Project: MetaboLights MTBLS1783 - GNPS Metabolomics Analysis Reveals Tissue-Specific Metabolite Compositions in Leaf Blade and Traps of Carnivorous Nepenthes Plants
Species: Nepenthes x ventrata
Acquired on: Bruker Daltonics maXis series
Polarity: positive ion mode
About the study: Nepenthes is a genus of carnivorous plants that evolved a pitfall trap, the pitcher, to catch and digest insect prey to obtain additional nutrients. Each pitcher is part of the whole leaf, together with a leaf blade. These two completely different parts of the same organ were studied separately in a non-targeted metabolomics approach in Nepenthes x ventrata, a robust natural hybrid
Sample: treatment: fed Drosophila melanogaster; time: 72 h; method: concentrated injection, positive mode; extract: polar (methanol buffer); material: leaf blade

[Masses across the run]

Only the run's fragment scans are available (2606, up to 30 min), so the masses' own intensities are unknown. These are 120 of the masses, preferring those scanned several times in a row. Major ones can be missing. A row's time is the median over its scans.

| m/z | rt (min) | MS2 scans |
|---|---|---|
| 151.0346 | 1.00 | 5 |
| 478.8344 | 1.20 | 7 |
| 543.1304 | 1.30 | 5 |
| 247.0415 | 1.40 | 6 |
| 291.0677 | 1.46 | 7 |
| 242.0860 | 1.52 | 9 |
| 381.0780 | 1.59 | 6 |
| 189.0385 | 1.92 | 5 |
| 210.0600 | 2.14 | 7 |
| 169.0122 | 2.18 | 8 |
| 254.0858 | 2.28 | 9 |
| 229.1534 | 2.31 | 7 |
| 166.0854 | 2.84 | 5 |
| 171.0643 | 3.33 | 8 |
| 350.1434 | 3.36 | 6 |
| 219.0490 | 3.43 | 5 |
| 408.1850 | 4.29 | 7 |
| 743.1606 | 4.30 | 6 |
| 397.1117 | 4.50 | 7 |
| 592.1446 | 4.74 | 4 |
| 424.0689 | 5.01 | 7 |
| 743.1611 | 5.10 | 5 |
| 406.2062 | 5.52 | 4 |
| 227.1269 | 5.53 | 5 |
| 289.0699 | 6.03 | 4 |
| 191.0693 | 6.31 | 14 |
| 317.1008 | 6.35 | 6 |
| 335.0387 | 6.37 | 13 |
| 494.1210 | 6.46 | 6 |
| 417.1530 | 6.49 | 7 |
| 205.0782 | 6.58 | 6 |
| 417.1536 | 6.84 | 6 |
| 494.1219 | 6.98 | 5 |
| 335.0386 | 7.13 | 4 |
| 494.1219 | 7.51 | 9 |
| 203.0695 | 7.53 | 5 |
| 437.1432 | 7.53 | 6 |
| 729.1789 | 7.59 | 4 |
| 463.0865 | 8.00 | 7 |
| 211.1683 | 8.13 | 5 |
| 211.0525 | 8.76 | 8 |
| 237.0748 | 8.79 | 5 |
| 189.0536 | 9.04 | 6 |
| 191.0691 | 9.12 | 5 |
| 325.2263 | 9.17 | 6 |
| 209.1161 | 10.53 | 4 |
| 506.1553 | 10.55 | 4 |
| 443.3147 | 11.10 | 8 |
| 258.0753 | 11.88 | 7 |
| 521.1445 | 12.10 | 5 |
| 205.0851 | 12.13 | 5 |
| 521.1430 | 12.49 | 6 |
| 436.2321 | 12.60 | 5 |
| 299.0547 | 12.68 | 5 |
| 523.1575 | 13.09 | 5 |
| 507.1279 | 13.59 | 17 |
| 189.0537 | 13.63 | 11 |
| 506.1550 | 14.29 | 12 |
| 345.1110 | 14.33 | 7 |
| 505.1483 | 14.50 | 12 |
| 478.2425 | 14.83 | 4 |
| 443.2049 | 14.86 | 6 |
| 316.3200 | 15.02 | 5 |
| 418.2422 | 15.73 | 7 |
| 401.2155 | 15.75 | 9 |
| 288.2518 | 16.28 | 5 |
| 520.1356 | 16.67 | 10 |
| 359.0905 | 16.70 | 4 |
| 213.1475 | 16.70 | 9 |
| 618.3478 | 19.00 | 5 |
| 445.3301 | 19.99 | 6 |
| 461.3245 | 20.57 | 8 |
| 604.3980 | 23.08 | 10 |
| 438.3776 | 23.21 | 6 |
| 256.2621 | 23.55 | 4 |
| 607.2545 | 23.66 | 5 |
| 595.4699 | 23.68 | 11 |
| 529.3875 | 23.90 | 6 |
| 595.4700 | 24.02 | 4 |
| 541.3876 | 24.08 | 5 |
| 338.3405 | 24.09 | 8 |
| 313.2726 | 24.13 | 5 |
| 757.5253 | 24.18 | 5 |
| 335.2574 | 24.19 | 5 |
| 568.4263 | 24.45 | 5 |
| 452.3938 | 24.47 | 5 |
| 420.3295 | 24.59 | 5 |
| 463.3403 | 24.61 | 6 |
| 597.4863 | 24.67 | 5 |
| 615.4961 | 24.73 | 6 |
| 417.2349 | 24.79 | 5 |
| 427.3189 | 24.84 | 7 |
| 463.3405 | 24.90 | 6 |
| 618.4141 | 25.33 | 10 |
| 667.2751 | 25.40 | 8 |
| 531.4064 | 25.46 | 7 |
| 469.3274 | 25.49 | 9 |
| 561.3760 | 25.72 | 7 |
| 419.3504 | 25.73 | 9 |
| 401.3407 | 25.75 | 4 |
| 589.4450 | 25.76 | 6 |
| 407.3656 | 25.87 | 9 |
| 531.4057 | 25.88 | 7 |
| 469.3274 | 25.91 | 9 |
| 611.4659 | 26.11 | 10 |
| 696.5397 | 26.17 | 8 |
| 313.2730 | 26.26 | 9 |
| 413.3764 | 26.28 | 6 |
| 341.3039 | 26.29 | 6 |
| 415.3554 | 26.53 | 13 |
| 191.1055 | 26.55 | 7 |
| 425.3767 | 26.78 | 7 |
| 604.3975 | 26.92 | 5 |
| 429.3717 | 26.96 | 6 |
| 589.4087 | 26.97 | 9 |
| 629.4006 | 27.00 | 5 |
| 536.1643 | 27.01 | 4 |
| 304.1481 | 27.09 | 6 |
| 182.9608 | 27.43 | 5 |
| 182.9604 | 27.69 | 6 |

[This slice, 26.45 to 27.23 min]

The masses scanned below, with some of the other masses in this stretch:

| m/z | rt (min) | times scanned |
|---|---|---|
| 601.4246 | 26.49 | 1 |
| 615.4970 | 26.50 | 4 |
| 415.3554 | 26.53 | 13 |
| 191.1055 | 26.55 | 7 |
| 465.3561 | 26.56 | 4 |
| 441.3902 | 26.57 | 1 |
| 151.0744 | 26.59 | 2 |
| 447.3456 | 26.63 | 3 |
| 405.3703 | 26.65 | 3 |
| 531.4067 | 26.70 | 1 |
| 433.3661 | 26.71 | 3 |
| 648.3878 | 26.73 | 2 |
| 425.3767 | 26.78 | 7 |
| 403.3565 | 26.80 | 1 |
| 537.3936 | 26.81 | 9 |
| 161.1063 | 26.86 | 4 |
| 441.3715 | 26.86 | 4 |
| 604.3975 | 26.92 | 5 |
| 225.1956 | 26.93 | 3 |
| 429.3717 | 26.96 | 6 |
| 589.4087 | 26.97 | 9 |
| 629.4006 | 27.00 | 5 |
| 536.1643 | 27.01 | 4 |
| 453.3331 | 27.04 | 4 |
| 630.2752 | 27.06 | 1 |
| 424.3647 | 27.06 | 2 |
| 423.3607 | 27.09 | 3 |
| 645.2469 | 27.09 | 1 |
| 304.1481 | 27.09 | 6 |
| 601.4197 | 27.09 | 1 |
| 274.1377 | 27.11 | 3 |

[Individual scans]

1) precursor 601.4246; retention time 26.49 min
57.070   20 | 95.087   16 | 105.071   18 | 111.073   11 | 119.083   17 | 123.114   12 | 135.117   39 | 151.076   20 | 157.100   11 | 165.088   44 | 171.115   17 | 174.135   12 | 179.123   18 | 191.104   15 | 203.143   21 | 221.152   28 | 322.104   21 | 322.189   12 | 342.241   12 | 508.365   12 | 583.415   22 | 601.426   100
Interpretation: Neutral losses: H2O to 583.415. Small ions: 157.100 C12H13+, 151.076 C9H11O2+, 57.070 C4H9+. No formula scored well. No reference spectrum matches.

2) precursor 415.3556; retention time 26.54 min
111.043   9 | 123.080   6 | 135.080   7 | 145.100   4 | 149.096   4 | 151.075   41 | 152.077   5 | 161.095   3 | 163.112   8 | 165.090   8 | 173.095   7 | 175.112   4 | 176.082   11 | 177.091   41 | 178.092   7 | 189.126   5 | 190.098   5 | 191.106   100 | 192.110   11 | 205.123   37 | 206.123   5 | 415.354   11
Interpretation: Ion formula probably C28H47O2+. Confidence 0.55.
Fragment ions:
  111.043 C6H7O2+
  123.080 C8H11O+
  135.080 C9H11O+
  145.100 C11H13+
  151.075 C9H11O2+
  163.112 C11H15O+
  165.090 C10H13O2+
  173.095 C12H13O+
  176.082 C11H12O2+•
  177.091 C11H13O2+
  189.126 C13H17O+
  191.106 C12H15O2+
  205.123 C13H17O2+
  415.354 C28H47O2+ precursor
Candidates for C28H46O2 [M+H]+, with the chance of each:
  CC(=CCC1=CC(=O)C(C)=C(C)C1=O)CCCC(C)CCCC(C)CCCC(C)C 0.16
  CC(C)=CCCC(C)CCCC(C)CCCC1(C)CCc2cc(O)c(C)c(C)c2O1 0.08
  something else 0.76

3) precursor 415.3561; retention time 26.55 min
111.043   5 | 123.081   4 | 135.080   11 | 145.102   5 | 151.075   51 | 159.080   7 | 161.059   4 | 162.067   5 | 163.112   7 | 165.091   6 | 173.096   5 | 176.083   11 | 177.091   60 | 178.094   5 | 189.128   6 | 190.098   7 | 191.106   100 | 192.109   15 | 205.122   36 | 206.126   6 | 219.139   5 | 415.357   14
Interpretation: Ion formula probably C28H47O2+. Confidence 0.55.
Fragment ions:
  111.043 C6H7O2+
  123.081 C8H11O+
  135.080 C9H11O+
  151.075 C9H11O2+
  159.080 C11H11O+
  161.059 C10H9O2+
  163.112 C11H15O+
  165.091 C10H13O2+
  173.096 C12H13O+
  176.083 C11H12O2+•
  177.091 C11H13O2+
  191.106 C12H15O2+
  205.122 C13H17O2+
  415.357 C28H47O2+ precursor
Candidates for C28H46O2 [M+H]+, with the chance of each:
  CC(=CCC1=CC(=O)C(C)=C(C)C1=O)CCCC(C)CCCC(C)CCCC(C)C 0.16
  CC(C)=CCCC(C)CCCC(C)CCCC1(C)CCc2cc(O)c(C)c(C)c2O1 0.08
  something else 0.76

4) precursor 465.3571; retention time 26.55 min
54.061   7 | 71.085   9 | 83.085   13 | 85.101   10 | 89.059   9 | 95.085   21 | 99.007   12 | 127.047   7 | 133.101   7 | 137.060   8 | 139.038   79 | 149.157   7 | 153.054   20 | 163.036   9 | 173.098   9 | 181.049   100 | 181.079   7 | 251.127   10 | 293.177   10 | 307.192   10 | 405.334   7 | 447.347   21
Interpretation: Ion C28H49O5+, likely [M+H]+ of C28H48O5; structure open. Confidence 0.75.
Fragment ions:
  71.085 C5H11+
  83.085 C6H11+
  85.101 C6H13+
  95.085 C7H11+
  99.007 C4H3O3+
  133.101 C10H13+
  137.060 C8H9O2+
  139.038 C7H7O3+
  153.054 C8H9O3+
  181.049 C9H9O4+
  251.127 C14H19O4+
  405.334 C26H45O3+
  447.347 C28H47O4+

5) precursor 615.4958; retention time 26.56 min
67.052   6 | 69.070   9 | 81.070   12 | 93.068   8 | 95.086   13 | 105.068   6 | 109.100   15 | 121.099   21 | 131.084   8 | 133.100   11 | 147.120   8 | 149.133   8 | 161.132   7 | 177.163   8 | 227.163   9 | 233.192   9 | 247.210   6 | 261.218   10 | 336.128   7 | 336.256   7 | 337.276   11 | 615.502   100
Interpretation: Small ions: 161.132 C12H17+, 149.133 C11H17+, 95.086 C7H11+, 81.070 C6H9+, 69.070 C5H9+. No formula scored well. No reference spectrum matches.

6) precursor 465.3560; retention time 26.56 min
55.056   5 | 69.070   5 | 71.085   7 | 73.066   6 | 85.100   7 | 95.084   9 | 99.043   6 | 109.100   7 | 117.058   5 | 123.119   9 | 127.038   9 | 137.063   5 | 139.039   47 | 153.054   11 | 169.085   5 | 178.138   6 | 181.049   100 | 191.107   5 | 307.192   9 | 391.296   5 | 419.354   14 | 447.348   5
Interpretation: Ion C28H49O5+, likely [M+H]+ of C28H48O5; structure open. Confidence 0.76.
Fragment ions:
  69.070 C5H9+
  71.085 C5H11+
  99.043 C5H7O2+
  127.038 C6H7O3+
  139.039 C7H7O3+
  153.054 C8H9O3+
  169.085 C9H13O3+
  181.049 C9H9O4+
  191.107 C12H15O2+

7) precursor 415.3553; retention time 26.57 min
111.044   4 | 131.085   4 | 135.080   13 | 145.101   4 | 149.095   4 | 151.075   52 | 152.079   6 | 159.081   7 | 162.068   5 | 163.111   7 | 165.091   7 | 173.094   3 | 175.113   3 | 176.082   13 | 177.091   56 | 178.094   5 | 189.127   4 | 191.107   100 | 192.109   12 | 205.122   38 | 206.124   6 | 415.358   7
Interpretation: Ion formula probably C28H47O2+. Confidence 0.55.
Fragment ions:
  135.080 C9H11O+
  145.101 C11H13+
  149.095 C10H13O+
  151.075 C9H11O2+
  163.111 C11H15O+
  165.091 C10H13O2+
  176.082 C11H12O2+•
  177.091 C11H13O2+
  189.127 C13H17O+
  191.107 C12H15O2+
  205.122 C13H17O2+
  415.358 C28H47O2+ precursor
Candidates for C28H46O2 [M+H]+, with the chance of each:
  CC(=CCC1=CC(=O)C(C)=C(C)C1=O)CCCC(C)CCCC(C)CCCC(C)C 0.16
  CC(C)=CCCC(C)CCCC(C)CCCC1(C)CCc2cc(O)c(C)c(C)c2O1 0.08
  something else 0.76

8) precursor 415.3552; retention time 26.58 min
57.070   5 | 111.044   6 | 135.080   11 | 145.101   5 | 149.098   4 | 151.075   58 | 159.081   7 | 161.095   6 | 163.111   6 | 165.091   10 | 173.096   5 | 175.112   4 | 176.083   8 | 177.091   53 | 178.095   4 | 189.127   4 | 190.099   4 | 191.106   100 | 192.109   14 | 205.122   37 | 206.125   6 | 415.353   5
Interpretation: Ion formula probably C28H47O2+. Confidence 0.55.
Fragment ions:
  57.070 C4H9+
  111.044 C6H7O2+
  135.080 C9H11O+
  145.101 C11H13+
  151.075 C9H11O2+
  159.081 C11H11O+
  161.095 C11H13O+
  163.111 C11H15O+
  165.091 C10H13O2+
  173.096 C12H13O+
  175.112 C12H15O+
  177.091 C11H13O2+
  191.106 C12H15O2+
  205.122 C13H17O2+
  415.353 C28H47O2+ precursor
Candidates for C28H46O2 [M+H]+, with the chance of each:
  CC(=CCC1=CC(=O)C(C)=C(C)C1=O)CCCC(C)CCCC(C)CCCC(C)C 0.16
  CC(C)=CCCC(C)CCCC(C)CCCC1(C)CCc2cc(O)c(C)c(C)c2O1 0.08
  something else 0.76

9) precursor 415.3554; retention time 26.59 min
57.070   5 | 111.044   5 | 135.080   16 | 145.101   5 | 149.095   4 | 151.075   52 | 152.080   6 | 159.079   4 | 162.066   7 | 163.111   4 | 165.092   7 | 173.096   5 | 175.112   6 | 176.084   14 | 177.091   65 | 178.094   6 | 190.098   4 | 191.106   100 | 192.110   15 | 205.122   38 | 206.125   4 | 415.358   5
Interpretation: Ion formula probably C28H47O2+. Confidence 0.55.
Fragment ions:
  57.070 C4H9+
  111.044 C6H7O2+
  135.080 C9H11O+
  145.101 C11H13+
  149.095 C10H13O+
  151.075 C9H11O2+
  163.111 C11H15O+
  173.096 C12H13O+
  175.112 C12H15O+
  177.091 C11H13O2+
  191.106 C12H15O2+
  205.122 C13H17O2+
  415.358 C28H47O2+ precursor
Candidates for C28H46O2 [M+H]+, with the chance of each:
  CC(=CCC1=CC(=O)C(C)=C(C)C1=O)CCCC(C)CCCC(C)CCCC(C)C 0.16
  CC(C)=CCCC(C)CCCC(C)CCCC1(C)CCc2cc(O)c(C)c(C)c2O1 0.08
  something else 0.76

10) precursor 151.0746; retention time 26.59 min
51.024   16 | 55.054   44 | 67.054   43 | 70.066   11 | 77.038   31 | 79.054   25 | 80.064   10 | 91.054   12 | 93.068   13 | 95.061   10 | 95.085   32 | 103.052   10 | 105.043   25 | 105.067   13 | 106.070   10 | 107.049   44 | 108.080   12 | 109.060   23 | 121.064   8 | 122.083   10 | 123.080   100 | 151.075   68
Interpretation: Neutral losses: CO to 123.080, C2H4O2 to 91.054. Small ions: 123.080 C8H11O+, 107.049 C7H7O+, 95.085 C7H11+, 95.061 C5H7N2+, 91.054 C7H7+, 79.054 C6H7+, 67.054 C5H7+, 55.054 C4H7+. No formula scored well. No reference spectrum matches.

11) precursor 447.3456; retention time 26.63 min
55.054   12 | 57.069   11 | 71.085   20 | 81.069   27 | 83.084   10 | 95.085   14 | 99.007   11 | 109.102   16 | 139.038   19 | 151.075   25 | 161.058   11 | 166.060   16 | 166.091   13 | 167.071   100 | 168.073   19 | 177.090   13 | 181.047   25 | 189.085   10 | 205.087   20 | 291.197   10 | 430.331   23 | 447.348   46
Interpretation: Ion formula probably C28H47O4+.

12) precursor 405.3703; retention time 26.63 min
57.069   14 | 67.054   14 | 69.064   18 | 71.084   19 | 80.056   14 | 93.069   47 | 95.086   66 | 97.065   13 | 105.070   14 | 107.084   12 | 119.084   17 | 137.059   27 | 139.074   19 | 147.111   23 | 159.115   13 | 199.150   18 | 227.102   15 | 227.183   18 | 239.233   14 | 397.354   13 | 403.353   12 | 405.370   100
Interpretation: Ion formula probably C27H49O2+.

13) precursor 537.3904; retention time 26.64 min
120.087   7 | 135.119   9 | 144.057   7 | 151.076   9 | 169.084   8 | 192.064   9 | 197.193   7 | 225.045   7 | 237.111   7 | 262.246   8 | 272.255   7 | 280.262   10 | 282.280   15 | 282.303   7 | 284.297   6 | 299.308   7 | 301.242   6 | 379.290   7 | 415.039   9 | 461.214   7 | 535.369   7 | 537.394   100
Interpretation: Ion formula probably C35H53O4+. A better scan would help confirm this.

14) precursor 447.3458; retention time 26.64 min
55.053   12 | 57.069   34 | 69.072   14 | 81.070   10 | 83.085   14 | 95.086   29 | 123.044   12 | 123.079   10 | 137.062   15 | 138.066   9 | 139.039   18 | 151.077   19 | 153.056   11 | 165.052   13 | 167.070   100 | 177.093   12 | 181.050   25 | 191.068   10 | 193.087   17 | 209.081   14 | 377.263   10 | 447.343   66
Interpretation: Ion formula probably C28H47O4+. Confidence 0.83.
Fragment ions:
  55.053 C4H7+
  57.069 C4H9+
  81.070 C6H9+
  83.085 C6H11+
  95.086 C7H11+
  123.044 C7H7O2+
  123.079 C8H11O+
  139.039 C7H7O3+
  167.070 C9H11O3+
  209.081 C11H13O4+
  447.343 C28H47O4+ precursor

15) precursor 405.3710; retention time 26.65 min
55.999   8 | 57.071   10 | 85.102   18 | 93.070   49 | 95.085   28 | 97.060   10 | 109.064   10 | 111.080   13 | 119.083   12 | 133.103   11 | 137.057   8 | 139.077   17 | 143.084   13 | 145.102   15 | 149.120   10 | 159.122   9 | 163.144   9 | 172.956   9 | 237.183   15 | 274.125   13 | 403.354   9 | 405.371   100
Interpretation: Ion formula probably C27H49O2+.

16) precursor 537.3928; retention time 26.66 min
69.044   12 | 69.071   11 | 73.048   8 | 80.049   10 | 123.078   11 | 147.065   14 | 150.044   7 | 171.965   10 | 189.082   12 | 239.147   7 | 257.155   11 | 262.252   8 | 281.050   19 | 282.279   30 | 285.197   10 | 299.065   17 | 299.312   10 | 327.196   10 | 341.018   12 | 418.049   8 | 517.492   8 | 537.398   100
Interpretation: Small ions: 80.049 C5H6N+, 69.044 C3H5N2+. No formula scored well. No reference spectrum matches.

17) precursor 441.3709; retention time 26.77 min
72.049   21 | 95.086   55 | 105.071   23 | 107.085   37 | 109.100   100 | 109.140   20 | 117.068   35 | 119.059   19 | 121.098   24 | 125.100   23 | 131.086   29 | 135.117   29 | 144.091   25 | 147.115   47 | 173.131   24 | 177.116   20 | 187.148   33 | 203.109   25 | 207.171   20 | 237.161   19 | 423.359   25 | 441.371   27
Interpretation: Composition C30H49O2+; not identified further.

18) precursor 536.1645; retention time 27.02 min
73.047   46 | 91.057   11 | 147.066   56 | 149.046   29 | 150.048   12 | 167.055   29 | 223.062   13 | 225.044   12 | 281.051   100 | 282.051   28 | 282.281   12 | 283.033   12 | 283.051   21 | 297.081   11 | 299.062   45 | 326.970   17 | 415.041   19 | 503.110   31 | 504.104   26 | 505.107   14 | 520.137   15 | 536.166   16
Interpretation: Small ions: 149.046 C6H5N4O+. No formula scored well. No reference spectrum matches.

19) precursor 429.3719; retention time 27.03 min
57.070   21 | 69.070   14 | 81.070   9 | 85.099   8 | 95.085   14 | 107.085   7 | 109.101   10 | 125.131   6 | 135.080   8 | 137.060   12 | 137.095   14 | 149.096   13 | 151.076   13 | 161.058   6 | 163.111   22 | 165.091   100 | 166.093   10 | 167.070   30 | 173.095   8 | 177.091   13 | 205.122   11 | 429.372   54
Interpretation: Ion formula probably C29H49O2+. Confidence 0.87.
Fragment ions:
  57.070 C4H9+
  69.070 C5H9+
  81.070 C6H9+
  95.085 C7H11+
  107.085 C8H11+
  109.101 C8H13+
  125.131 C9H17+
  135.080 C9H11O+
  137.060 C8H9O2+
  137.095 C9H13O+
  149.096 C10H13O+
  161.058 C10H9O2+
  163.111 C11H15O+
  165.091 C10H13O2+
  177.091 C11H13O2+
  205.122 C13H17O2+
  429.372 C29H49O2+ precursor

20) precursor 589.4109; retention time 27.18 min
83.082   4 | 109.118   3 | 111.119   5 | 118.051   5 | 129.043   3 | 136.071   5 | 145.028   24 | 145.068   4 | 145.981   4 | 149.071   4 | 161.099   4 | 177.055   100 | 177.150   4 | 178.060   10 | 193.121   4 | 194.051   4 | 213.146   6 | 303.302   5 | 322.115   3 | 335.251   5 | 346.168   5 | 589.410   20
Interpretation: Ion formula probably C35H57O7+. A better scan would help confirm this. Confidence 0.73.
Fragment ions:
  145.028 C9H5O2+
  177.055 C10H9O3+
  589.410 C35H57O7+ precursor
Candidates for C35H56O7 [M+H]+, with the chance of each:
  COc1cc(C=CC(=O)OCC2COC(=O)CCCCCCCCCCCCCCCCCCCCCO2)ccc1O 0.25
  something else 0.75

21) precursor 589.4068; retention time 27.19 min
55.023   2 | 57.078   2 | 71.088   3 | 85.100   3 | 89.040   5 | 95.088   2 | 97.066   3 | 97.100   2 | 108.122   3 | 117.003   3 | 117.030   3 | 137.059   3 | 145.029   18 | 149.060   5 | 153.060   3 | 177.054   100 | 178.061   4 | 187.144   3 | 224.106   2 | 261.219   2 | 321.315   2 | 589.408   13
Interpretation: Ion formula probably C35H57O7+. A better scan would help confirm this. Confidence 0.78.
Fragment ions:
  145.029 C9H5O2+
  149.060 C9H9O2+
  177.054 C10H9O3+
  589.408 C35H57O7+ precursor

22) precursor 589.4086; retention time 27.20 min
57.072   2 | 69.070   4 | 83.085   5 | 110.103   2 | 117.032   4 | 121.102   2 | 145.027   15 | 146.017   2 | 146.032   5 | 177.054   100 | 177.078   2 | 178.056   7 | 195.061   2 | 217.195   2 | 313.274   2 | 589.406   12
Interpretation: Ion formula probably C35H57O7+. A better scan would help confirm this. Confidence 0.78.
Fragment ions:
  83.085 C6H11+
  145.027 C9H5O2+
  177.054 C10H9O3+
  589.406 C35H57O7+ precursor

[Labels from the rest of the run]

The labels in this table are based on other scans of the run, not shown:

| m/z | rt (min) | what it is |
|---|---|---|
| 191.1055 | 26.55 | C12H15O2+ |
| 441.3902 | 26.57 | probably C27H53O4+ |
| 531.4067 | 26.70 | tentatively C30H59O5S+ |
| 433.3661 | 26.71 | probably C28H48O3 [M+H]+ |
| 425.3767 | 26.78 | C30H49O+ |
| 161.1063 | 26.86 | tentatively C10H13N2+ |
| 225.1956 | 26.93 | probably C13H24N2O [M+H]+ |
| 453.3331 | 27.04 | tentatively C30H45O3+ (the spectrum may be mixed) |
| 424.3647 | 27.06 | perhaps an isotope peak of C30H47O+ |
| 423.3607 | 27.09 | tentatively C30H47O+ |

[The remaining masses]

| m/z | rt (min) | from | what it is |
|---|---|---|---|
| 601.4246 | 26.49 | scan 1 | unknown |
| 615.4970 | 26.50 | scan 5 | unknown |
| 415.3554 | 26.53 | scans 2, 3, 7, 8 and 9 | tentatively C28H47O2+ |
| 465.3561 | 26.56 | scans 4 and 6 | probably C28H48O5 [M+H]+ |
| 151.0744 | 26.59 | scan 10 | unknown |
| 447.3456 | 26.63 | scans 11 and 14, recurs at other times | tentatively C28H47O4+ (perhaps background, or a peak's tail) |
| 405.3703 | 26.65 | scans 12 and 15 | tentatively C27H49O2+ |
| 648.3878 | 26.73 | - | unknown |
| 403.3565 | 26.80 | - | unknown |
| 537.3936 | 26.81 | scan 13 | tentatively C35H53O4+ |
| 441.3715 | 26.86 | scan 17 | probably C30H49O2+ |
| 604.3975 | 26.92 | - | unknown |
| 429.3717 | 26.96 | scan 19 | tentatively C29H49O2+ |
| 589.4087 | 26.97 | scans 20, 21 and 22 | tentatively C35H57O7+ |
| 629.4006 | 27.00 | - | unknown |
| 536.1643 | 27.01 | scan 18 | unknown |
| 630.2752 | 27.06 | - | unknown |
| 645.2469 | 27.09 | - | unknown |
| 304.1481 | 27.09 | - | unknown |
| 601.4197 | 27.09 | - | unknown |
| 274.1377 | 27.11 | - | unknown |